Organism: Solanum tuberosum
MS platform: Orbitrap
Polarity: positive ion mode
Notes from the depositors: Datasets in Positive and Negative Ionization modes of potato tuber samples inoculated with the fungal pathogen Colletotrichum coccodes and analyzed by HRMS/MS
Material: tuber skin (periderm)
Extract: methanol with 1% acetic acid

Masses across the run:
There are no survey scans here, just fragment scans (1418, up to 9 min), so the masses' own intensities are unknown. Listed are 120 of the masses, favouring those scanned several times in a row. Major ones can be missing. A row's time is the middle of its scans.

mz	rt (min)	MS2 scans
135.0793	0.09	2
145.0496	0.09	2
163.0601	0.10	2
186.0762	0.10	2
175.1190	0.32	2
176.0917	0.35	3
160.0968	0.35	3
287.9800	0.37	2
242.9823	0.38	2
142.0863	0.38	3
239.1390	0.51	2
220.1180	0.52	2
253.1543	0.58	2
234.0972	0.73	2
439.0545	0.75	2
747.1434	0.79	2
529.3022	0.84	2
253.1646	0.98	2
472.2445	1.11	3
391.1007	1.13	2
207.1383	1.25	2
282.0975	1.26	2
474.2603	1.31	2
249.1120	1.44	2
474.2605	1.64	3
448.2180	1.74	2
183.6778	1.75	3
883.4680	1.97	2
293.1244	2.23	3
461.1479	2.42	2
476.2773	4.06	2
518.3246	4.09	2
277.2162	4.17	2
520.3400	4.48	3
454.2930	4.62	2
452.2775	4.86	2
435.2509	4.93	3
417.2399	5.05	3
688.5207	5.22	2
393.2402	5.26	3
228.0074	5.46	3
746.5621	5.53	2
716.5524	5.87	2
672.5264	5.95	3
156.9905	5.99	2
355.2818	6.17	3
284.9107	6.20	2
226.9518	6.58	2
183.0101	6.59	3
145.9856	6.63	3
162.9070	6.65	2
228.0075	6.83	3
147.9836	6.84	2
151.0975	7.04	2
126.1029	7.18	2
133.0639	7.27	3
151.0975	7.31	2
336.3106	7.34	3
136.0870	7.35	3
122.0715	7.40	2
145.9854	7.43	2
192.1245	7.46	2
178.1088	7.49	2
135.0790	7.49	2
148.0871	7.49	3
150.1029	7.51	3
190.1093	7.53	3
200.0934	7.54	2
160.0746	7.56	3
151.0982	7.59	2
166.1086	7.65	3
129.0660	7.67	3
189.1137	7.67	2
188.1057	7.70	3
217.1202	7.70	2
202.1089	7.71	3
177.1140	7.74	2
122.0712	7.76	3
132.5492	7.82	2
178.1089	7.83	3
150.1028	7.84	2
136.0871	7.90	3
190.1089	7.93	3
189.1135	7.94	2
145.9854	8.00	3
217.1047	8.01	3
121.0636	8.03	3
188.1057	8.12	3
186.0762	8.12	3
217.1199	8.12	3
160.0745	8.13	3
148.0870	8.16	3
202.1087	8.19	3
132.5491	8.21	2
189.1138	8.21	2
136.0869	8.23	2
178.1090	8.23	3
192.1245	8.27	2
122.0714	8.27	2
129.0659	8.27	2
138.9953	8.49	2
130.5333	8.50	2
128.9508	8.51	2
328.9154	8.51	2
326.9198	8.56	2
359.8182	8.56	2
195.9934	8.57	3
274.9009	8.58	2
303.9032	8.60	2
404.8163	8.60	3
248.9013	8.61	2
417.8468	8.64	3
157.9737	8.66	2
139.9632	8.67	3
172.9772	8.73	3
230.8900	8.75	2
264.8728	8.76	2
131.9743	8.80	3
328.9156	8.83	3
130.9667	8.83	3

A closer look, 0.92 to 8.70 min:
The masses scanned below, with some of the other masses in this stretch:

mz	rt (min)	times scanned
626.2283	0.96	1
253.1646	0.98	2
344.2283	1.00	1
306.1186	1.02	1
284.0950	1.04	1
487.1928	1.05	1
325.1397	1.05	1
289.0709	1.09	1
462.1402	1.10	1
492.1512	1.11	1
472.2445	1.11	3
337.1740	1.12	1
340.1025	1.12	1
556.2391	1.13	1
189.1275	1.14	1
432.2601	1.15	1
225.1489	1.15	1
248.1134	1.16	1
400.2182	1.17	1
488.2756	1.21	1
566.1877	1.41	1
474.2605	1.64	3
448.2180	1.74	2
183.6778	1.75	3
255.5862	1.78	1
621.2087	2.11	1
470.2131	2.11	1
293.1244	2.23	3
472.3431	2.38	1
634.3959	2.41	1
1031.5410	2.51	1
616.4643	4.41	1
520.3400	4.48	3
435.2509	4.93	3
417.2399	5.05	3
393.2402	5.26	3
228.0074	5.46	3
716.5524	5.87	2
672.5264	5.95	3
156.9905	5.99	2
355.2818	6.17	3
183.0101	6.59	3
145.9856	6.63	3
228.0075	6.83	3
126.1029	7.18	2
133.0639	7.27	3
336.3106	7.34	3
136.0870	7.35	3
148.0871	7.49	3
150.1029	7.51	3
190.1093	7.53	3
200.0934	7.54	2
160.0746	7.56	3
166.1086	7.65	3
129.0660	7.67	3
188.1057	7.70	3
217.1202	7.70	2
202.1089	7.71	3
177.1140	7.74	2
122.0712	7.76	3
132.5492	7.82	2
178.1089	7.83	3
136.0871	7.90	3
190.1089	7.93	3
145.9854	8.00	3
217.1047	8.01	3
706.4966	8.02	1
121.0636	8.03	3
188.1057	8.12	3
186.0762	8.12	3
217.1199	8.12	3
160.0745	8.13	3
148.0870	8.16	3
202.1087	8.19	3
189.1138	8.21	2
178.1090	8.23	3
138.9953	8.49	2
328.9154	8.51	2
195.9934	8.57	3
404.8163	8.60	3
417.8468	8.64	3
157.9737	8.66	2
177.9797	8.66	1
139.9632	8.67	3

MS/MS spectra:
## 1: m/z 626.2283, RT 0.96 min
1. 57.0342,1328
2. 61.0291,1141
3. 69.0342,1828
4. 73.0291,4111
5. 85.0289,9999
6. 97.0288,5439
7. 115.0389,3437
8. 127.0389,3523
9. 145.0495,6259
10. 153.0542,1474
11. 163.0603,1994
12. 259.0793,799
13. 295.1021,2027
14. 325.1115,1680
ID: C25H40NO17+; most likely C25H36O17 as [M+NH4]+. No structure assigned. Estimated probability 0.99.
Peak assignments: 57.0342: C3H5O+ | 61.0291: C2H5O2+ | 69.0342: C4H5O+ | 73.0291: C3H5O2+ | 85.0289: C4H5O2+ | 97.0288: C5H5O2+ | 115.0389: C5H7O3+ | 127.0389: C6H7O3+ | 145.0495: C6H9O4+ | 153.0542: C8H9O3+ | 163.0603: C6H11O5+ | 295.1021: C11H19O9+ | 325.1115: C22H15NO2+•

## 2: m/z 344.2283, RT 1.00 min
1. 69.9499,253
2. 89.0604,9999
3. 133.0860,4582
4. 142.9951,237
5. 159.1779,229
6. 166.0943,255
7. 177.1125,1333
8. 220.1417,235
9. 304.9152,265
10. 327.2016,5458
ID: [M+NH4]+ of C14H30O8: heptaethylene glycol, OCCOCCOCCOCCOCCOCCOCCO. Estimated probability 0.95. Class: Organooxygen compounds.
Structure candidates for C14H30O8 [M+NH4]+, most likely first: heptaethylene glycol, OCCOCCOCCOCCOCCOCCOCCO 0.95 | something else 0.05
Peak assignments: 89.0604: C4H9O2+ | 133.0860: C6H13O3+ | 177.1125: C8H17O4+ | 327.2016: C14H31O8+ (loss of NH3)

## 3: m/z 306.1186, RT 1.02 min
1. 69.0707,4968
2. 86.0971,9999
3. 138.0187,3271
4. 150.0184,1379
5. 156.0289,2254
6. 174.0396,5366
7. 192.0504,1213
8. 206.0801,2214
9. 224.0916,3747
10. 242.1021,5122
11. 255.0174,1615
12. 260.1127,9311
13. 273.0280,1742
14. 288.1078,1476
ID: The ion is C12H20NO8+. Estimated probability 1.00. Class: Carboxylic acids and derivatives.
Peak assignments: 69.0707: C5H9+ | 86.0971: C5H12N+ | 138.0187: C6H4NO3+ | 150.0184: C7H4NO3+ | 156.0289: C6H6NO4+ | 174.0396: C6H8NO5+ | 192.0504: C6H10NO6+ | 224.0916: C11H14NO4+ | 242.1021: C11H16NO5+ (loss of CH2O2 + H2O) | 260.1127: C11H18NO6+ (loss of CH2O2) | 288.1078: C12H18NO7+ (loss of H2O)

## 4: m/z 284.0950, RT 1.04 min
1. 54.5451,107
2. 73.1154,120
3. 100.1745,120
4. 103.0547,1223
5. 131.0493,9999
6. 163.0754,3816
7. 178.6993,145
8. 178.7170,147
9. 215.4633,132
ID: The ion is C13H18NO4S+. Estimated probability 1.00. Class: Carboxylic acids and derivatives.
Peak assignments: 103.0547: C8H7+ | 131.0493: C9H7O+ | 163.0754: C10H11O2+

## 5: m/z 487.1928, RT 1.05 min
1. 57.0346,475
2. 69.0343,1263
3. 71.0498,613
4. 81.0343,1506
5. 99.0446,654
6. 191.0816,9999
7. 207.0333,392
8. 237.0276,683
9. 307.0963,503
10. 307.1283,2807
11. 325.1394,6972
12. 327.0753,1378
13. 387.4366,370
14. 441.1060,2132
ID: The ion is C21H31N2O11+. Estimated probability 0.94.
Peak assignments: 69.0343: C4H5O+ | 71.0498: C4H7O+ | 81.0343: C5H5O+ | 99.0446: C5H7O2+ | 191.0816: C10H11N2O2+ | 307.0963: C19H15O4+ | 307.1283: C15H19N2O5+ | 325.1394: C15H21N2O6+

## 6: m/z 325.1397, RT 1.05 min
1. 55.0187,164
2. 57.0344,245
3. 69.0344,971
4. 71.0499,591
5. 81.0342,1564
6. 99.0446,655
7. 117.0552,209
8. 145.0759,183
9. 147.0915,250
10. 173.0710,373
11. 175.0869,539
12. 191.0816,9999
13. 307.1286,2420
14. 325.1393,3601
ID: The ion is C15H21N2O6+. Estimated probability 1.00. Class: Diazanaphthalenes.
Peak assignments: 69.0344: C4H5O+ | 71.0499: C4H7O+ | 81.0342: C5H5O+ | 99.0446: C5H7O2+ | 175.0869: C10H11N2O+ | 191.0816: C10H11N2O2+ | 307.1286: C15H19N2O5+ (loss of H2O) | 325.1393: precursor

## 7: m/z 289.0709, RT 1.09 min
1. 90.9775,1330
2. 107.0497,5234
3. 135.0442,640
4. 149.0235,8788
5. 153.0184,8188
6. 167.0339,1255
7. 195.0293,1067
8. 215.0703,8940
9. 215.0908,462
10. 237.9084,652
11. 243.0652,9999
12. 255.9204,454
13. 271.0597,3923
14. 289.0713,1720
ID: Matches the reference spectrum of Dihydrokaempferol. Formula C15H12O6, ion [M+H]+, structure c1c(O)cc(O)c2c1OC(c1ccc(O)cc1)C(O)C2=O. Isomers are not excluded. Compound class: Phenylpropanoids and polyketides / Flavonoids.
Peak assignments: 107.0497: C7H7O+ | 135.0442: C8H7O2+ | 149.0235: C8H5O3+ | 153.0184: C7H5O4+ | 167.0339: C8H7O4+ | 195.0293: C9H7O5+ (loss of C6H6O) | 215.0703: C13H11O3+ (loss of C2H2O3) | 243.0652: C14H11O4+ (loss of CH2O2) | 271.0597: C15H11O5+ (loss of H2O) | 289.0713: precursor

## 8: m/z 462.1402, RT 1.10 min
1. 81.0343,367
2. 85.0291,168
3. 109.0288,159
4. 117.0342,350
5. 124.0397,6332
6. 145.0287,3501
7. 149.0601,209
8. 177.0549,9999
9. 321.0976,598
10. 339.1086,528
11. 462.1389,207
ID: The ion is C22H24NO10+. Estimated probability 0.96. Class: Cinnamic acids and derivatives.
Peak assignments: 124.0397: C6H6NO2+ | 145.0287: C9H5O2+ | 177.0549: C10H9O3+ | 321.0976: C16H17O7+ | 339.1086: C16H19O8+ | 462.1389: precursor

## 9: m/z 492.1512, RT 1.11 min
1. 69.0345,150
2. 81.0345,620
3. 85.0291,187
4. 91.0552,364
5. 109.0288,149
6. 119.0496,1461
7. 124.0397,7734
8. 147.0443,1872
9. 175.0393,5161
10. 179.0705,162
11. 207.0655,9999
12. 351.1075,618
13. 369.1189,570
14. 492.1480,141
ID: C23H26NO11+; most likely C23H25NO11 as [M+H]+. No structure assigned. Estimated probability 0.98. Class: Cinnamic acids and derivatives.
Structure candidates for C23H25NO11 [M+H]+, most likely first: COc1cc(C=CC(=O)OCC2OC(OC(=O)c3cccnc3)C(O)C(O)C2O)cc(OC)c1O (in silico) 0.21 | something else 0.79
Peak assignments: 81.0345: C5H5O+ | 119.0496: C8H7O+ | 124.0397: C6H6NO2+ | 147.0443: C9H7O2+ | 175.0393: C10H7O3+ | 207.0655: C11H11O4+ | 351.1075: C17H19O8+ | 369.1189: C17H21O9+ | 492.1480: precursor

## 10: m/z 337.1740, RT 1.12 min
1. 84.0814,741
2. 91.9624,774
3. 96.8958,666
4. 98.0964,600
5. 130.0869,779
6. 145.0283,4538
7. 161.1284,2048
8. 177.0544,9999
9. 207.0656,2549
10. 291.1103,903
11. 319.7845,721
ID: C17H25N2O5+; most likely C17H24N2O5 as [M+H]+. No structure assigned. Estimated probability 0.90.
Structure candidates for C17H24N2O5 [M+H]+, most likely first: CNC(CCCCNC(=O)C=Cc1ccc(O)c(OC)c1)C(=O)O (in silico) 0.09 | CNCCCCC(NC(=O)C=Cc1ccc(O)c(OC)c1)C(=O)O (in silico) 0.06 | something else 0.85
Peak assignments: 84.0814: C5H10N+ | 98.0964: C6H12N+ | 130.0869: C6H12NO2+ | 145.0283: C9H5O2+ | 161.1284: C7H17N2O2+ | 177.0544: C10H9O3+ | 207.0656: C11H11O4+

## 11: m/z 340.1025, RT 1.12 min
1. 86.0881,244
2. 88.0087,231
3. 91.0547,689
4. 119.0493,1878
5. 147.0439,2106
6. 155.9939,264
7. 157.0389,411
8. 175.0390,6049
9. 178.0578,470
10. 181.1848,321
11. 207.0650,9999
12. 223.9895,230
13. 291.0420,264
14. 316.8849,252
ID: The ion is C15H18NO8+. Estimated probability 1.00.
Peak assignments: 91.0547: C7H7+ | 119.0493: C8H7O+ | 147.0439: C9H7O2+ | 175.0390: C10H7O3+ | 207.0650: C11H11O4+

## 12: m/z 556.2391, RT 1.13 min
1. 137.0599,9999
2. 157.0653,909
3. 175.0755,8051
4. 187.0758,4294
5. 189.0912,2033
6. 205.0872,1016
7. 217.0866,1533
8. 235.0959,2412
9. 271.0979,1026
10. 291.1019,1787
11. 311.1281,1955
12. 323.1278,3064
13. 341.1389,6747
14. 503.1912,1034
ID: [M+NH4]+ of C26H34O12; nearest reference COc1cc(C(O)C2COC(c3ccc(OC4OC(CO)C(O)C(O)C4O)c(OC)c3)C2CO)ccc1O, or a close isomer. The spectrum does not separate it from olivil 4-O-glucopyranoside (COc1cc(CC2(O)COC(c3ccc(OC4OC(CO)C(O)C(O)C4O)c(OC)c3)C2CO)ccc1O). Class: Lignan glycosides.
Peak assignments: 137.0599: C8H9O2+ | 157.0653: C11H9O+ | 175.0755: C11H11O2+ | 187.0758: C12H11O2+ | 189.0912: C12H13O2+ | 205.0872: C12H13O3+ | 217.0866: C13H13O3+ | 271.0979: C16H15O4+ | 291.1019: C19H15O3+

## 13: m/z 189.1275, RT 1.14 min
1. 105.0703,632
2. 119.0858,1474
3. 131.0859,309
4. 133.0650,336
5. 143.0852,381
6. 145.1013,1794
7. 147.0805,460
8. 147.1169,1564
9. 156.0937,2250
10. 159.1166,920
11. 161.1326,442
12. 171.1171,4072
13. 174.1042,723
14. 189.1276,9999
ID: The ion is C13H17O+. Estimated probability 1.00.
Peak assignments: 105.0703: C8H9+ (loss of C5H8O) | 119.0858: C9H11+ (loss of C4H6O) | 131.0859: C10H11+ (loss of C3H6O) | 133.0650: C9H9O+ (loss of C4H8) | 143.0852: C11H11+ (loss of C2H6O) | 145.1013: C11H13+ (loss of C2H4O) | 147.0805: C10H11O+ (loss of C3H6) | 147.1169: C11H15+ (loss of C2H2O) | 156.0937: C12H12+• | 159.1166: C12H15+ (loss of CH2O) | 161.1326: C12H17+ (loss of CO) | 171.1171: C13H15+ (loss of H2O) | 174.1042: C12H14O+• | 189.1276: precursor

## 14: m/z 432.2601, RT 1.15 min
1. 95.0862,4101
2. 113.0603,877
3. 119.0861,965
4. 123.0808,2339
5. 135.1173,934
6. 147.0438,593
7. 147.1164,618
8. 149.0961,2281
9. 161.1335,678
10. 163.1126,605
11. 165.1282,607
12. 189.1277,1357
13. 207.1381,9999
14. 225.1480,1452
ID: C21H38NO8+; most likely C21H34O8 as [M+NH4]+. No structure assigned. Estimated probability 0.95.
Peak assignments: 95.0862: C7H11+ | 113.0603: C6H9O2+ | 119.0861: C9H11+ | 123.0808: C8H11O+ | 135.1173: C10H15+ | 147.0438: C9H7O2+ | 147.1164: C11H15+ | 149.0961: C10H13O+ | 161.1335: C12H17+ | 163.1126: C11H15O+ | 165.1282: C11H17O+ | 189.1277: C13H17O+ | 207.1381: C13H19O2+ | 225.1480: C13H21O3+

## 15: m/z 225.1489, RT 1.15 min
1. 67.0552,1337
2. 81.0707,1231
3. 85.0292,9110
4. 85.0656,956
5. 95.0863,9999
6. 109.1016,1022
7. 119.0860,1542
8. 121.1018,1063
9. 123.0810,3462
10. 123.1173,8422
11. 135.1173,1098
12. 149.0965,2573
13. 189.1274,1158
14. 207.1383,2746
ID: The ion is C13H21O3+. Estimated probability 1.00.
Peak assignments: 67.0552: C5H7+ | 81.0707: C6H9+ | 85.0292: C4H5O2+ | 85.0656: C5H9O+ | 95.0863: C7H11+ | 109.1016: C8H13+ | 119.0860: C9H11+ | 121.1018: C9H13+ | 123.0810: C8H11O+ | 123.1173: C9H15+ | 135.1173: C10H15+ (loss of C3H6O3) | 149.0965: C10H13O+ (loss of C3H8O2) | 189.1274: C13H17O+ (loss of 2 H2O) | 207.1383: C13H19O2+ (loss of H2O)

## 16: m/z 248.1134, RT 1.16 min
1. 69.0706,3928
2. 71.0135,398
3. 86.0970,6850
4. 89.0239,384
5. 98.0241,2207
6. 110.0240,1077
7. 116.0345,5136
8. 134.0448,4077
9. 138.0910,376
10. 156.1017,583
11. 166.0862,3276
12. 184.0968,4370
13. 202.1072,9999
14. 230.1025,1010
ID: Level 3: related to the [M+H]+ ion of 2-(3-carboxypropanoylamino)-3-methylpentanoic acid, CCC(C)C(N=C(O)CCC(=O)O)C(=O)O, with +O (+15.9949 Da). Formula C10H17NO6, [M+H]+. The link is tentative.
Peak assignments: 69.0706: C5H9+ | 71.0135: C3H3O2+ | 86.0970: C5H12N+ | 89.0239: C3H5O3+ | 116.0345: C4H6NO3+ | 134.0448: C4H8NO4+ | 184.0968: C9H14NO3+ (loss of CH2O2 + H2O) | 202.1072: C9H16NO4+ (loss of CH2O2) | 230.1025: C10H16NO5+ (loss of H2O)

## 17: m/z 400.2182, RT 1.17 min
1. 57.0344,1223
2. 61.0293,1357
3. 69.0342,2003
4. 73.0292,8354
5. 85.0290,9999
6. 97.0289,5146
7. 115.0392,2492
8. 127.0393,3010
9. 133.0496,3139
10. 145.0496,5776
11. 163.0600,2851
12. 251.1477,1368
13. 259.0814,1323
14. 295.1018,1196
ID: C16H34NO10+; most likely C16H30O10 as [M+NH4]+. No structure assigned. Estimated probability 1.00. Class: Fatty Acyls.
Structure candidates for C16H30O10 [M+NH4]+, most likely first: CC(C)CCOC1OC(COC2OCC(O)C(O)C2O)C(O)C(O)C1O 0.10 | CCCCCOC1OC(COC2OCC(O)C(O)C2O)C(O)C(O)C1O (in silico) 0.08 | something else 0.82
Peak assignments: 57.0344: C3H5O+ | 61.0293: C2H5O2+ | 69.0342: C4H5O+ | 73.0292: C3H5O2+ | 85.0290: C4H5O2+ | 97.0289: C5H5O2+ | 115.0392: C5H7O3+ | 127.0393: C6H7O3+ | 133.0496: C5H9O4+ | 145.0496: C6H9O4+ | 163.0600: C6H11O5+

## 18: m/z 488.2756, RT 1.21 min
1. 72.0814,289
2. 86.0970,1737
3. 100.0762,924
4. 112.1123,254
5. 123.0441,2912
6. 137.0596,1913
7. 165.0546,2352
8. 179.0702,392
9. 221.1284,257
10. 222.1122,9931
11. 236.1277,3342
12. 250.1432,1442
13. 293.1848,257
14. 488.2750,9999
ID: The ion is C26H38N3O6+. Estimated probability 0.98. Class: Phenols.
Peak assignments: 86.0970: C5H12N+ | 100.0762: C5H10NO+ | 123.0441: C7H7O2+ | 137.0596: C8H9O2+ | 165.0546: C9H9O3+ | 222.1122: C12H16NO3+ | 236.1277: C13H18NO3+ | 250.1432: C14H20NO3+ | 488.2750: precursor

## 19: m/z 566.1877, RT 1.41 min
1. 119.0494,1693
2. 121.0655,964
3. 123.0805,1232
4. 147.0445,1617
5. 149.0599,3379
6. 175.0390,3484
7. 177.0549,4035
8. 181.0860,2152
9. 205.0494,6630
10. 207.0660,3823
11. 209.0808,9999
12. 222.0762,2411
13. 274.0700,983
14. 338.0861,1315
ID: Tentative composition C26H32NO13+. Estimated probability 0.77.
Peak assignments: 119.0494: C8H7O+ | 121.0655: C8H9O+ | 123.0805: C8H11O+ | 147.0445: C9H7O2+ | 149.0599: C9H9O2+ | 175.0390: C10H7O3+ | 177.0549: C10H9O3+ | 181.0860: C10H13O3+ | 205.0494: C11H9O4+ | 207.0660: C11H11O4+ | 209.0808: C11H13O4+ | 222.0762: C11H12NO4+ | 338.0861: C15H16NO8+

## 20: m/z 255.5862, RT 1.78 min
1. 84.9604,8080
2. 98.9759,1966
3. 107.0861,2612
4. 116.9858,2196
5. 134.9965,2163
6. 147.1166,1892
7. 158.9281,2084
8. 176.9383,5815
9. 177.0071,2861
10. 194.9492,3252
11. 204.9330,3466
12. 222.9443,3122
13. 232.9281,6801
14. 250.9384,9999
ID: No confident match or formula.

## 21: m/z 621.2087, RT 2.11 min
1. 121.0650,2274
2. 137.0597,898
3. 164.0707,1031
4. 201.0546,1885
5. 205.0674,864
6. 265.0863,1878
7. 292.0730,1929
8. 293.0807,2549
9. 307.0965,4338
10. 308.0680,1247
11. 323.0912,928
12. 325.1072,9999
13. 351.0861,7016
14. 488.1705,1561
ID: Candidate ion formulas, none certain: C32H33N2O11+ 0.22. Low-mass fragments fit 121.0650 C8H9O+.

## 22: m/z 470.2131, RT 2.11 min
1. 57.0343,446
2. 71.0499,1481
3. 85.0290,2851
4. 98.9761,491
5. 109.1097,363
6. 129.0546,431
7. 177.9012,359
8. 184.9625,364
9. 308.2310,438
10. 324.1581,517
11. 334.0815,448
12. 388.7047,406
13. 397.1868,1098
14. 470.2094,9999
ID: Low-mass fragments fit 85.0290 C4H5O2+, 71.0499 C4H7O+, 57.0343 C3H5O+.

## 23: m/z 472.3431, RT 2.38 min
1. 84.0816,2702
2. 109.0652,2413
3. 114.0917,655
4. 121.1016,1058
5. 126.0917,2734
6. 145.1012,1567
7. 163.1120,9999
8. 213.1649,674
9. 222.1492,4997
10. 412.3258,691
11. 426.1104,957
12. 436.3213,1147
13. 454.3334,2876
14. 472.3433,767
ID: The ion is C29H46NO4+. Estimated probability 0.93. Class: Steroids and steroid derivatives.
Peak assignments: 84.0816: C5H10N+ | 109.0652: C7H9O+ | 114.0917: C6H12NO+ | 121.1016: C9H13+ | 126.0917: C7H12NO+ | 145.1012: C11H13+ | 163.1120: C11H15O+ | 213.1649: C16H21+ | 222.1492: C13H20NO2+ | 436.3213: C29H42NO2+ (loss of 2 H2O) | 454.3334: C29H44NO3+ (loss of H2O) | 472.3433: precursor

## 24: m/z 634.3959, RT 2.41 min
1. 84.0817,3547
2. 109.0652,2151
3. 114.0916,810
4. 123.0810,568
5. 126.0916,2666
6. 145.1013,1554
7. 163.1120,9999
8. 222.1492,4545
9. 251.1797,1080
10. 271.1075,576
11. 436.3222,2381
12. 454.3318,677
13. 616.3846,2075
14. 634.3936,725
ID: The ion is best explained as C35H56NO9+.
Peak assignments: 84.0817: C5H10N+ | 109.0652: C7H9O+ | 114.0916: C6H12NO+ | 123.0810: C8H11O+ | 126.0916: C7H12NO+ | 145.1013: C11H13+ | 163.1120: C11H15O+ | 222.1492: C13H20NO2+ | 251.1797: C19H23+ | 436.3222: C29H42NO2+ | 454.3318: C29H44NO3+ | 616.3846: C35H54NO8+ (loss of H2O) | 634.3936: precursor

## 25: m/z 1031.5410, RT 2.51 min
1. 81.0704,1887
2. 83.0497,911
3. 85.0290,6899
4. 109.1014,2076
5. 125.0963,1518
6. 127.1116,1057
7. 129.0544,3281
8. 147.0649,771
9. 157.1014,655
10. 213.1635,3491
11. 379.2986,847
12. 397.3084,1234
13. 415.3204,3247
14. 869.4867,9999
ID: The ion is C51H83O21+. Estimated probability 0.99. Class: Steroids and steroid derivatives.
Peak assignments: 81.0704: C6H9+ | 83.0497: C5H7O+ | 85.0290: C4H5O2+ | 109.1014: C8H13+ | 125.0963: C8H13O+ | 127.1116: C8H15O+ | 129.0544: C6H9O3+ | 147.0649: C6H11O4+ | 157.1014: C12H13+ | 213.1635: C16H21+ | 379.2986: C27H39O+ | 415.3204: C27H43O3+

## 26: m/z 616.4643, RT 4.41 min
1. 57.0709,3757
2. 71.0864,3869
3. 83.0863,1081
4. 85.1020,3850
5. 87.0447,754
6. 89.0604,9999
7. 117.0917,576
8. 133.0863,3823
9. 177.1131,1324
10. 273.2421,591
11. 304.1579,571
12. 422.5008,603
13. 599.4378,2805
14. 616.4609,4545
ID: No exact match. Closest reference: Polidocanol, CCCCCCCCCCCCOCCOCCOCCOCCOCCOCCOCCOCCOCCO ([M+NH4]+ 600.4681), shifted by +15.9949 (+O). Ion C30H66NO11+, neutral C30H62O11. Treat the relationship as a lead only.
Peak assignments: 57.0709: C4H9+ | 71.0864: C5H11+ | 83.0863: C6H11+ | 85.1020: C6H13+ | 87.0447: C4H7O2+ | 89.0604: C4H9O2+ | 117.0917: C6H13O2+ | 133.0863: C6H13O3+ | 177.1131: C8H17O4+ | 273.2421: C16H33O3+ | 599.4378: C30H63O11+ (loss of NH3) | 616.4609: precursor

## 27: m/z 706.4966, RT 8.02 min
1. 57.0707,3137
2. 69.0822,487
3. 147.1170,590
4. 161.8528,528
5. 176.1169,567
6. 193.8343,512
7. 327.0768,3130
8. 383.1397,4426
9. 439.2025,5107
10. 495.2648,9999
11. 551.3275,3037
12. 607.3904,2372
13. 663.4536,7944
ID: Low-mass fragments fit 147.1170 C11H15+, 57.0707 C4H9+.

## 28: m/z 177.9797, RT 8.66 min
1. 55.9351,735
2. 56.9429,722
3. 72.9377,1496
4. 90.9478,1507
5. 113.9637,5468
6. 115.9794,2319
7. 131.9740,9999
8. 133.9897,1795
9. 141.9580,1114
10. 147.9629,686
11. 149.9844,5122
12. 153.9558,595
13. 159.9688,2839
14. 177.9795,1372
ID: Likely inorganic or metal-containing ion. Estimated probability 0.80.

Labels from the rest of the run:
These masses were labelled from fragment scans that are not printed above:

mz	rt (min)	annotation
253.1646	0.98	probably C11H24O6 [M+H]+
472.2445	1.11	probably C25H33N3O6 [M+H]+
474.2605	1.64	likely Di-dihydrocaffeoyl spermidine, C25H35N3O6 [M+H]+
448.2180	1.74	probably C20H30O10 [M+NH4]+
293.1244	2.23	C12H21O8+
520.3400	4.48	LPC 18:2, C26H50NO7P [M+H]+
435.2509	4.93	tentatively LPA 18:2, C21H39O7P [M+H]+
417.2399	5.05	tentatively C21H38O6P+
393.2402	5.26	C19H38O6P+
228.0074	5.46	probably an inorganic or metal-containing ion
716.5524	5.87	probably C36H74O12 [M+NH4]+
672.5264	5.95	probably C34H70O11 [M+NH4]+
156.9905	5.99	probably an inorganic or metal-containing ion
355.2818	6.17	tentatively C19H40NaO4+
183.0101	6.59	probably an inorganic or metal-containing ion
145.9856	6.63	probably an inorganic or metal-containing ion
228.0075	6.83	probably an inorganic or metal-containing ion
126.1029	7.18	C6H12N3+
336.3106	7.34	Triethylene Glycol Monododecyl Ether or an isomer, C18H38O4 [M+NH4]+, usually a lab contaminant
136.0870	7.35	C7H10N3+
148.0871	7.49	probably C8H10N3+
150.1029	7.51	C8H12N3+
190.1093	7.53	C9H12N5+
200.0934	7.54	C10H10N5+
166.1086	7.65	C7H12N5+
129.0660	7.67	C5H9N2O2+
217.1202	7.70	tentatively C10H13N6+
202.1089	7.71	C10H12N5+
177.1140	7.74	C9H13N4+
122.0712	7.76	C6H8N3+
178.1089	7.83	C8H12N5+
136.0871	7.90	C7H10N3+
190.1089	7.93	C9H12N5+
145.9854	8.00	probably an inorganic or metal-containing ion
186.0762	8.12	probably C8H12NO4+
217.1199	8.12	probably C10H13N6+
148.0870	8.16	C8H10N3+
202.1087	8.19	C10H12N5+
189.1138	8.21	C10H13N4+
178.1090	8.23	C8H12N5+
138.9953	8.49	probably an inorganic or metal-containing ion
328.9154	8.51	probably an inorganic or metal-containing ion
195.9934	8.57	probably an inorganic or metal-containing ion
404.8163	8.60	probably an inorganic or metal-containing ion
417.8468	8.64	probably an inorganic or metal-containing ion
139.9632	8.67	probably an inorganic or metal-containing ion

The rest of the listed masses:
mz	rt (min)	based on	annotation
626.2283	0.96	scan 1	probably C25H36O17 [M+NH4]+
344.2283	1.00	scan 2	heptaethylene glycol, C14H30O8 [M+NH4]+, usually a lab contaminant
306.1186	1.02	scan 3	C12H20NO8+
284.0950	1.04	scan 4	C13H18NO4S+
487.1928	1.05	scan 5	C21H31N2O11+
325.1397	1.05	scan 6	C15H21N2O6+
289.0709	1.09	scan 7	putatively Dihydrokaempferol, C15H12O6 [M+H]+
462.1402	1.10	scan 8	C22H24NO10+
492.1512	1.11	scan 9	probably C23H25NO11 [M+H]+
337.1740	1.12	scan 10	probably C17H24N2O5 [M+H]+
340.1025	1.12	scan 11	C15H18NO8+
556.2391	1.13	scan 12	tentatively COc1cc(C(O)C2COC(c3ccc(OC4OC(CO)C(O)C(O)C4O)c(OC)c3)C2CO)ccc1O or an isomer, C26H34O12 [M+NH4]+
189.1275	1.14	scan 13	C13H17O+
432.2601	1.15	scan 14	probably C21H34O8 [M+NH4]+
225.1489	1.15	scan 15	C13H21O3+
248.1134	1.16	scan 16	probably C10H17NO6 [M+H]+
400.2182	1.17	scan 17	probably C16H30O10 [M+NH4]+
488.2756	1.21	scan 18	C26H38N3O6+
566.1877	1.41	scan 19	tentatively C26H32NO13+
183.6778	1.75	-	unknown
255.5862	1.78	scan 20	unknown
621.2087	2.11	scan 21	unknown
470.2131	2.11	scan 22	unknown
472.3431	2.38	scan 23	C29H46NO4+
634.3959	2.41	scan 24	C35H56NO9+
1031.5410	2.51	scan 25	C51H83O21+
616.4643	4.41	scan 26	probably C30H62O11 [M+NH4]+
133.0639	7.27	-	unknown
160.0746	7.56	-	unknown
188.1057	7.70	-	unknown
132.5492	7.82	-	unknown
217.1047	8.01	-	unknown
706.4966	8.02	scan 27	unknown
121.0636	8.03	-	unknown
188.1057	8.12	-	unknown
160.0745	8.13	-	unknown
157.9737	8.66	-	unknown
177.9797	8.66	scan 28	probably an inorganic or metal-containing ion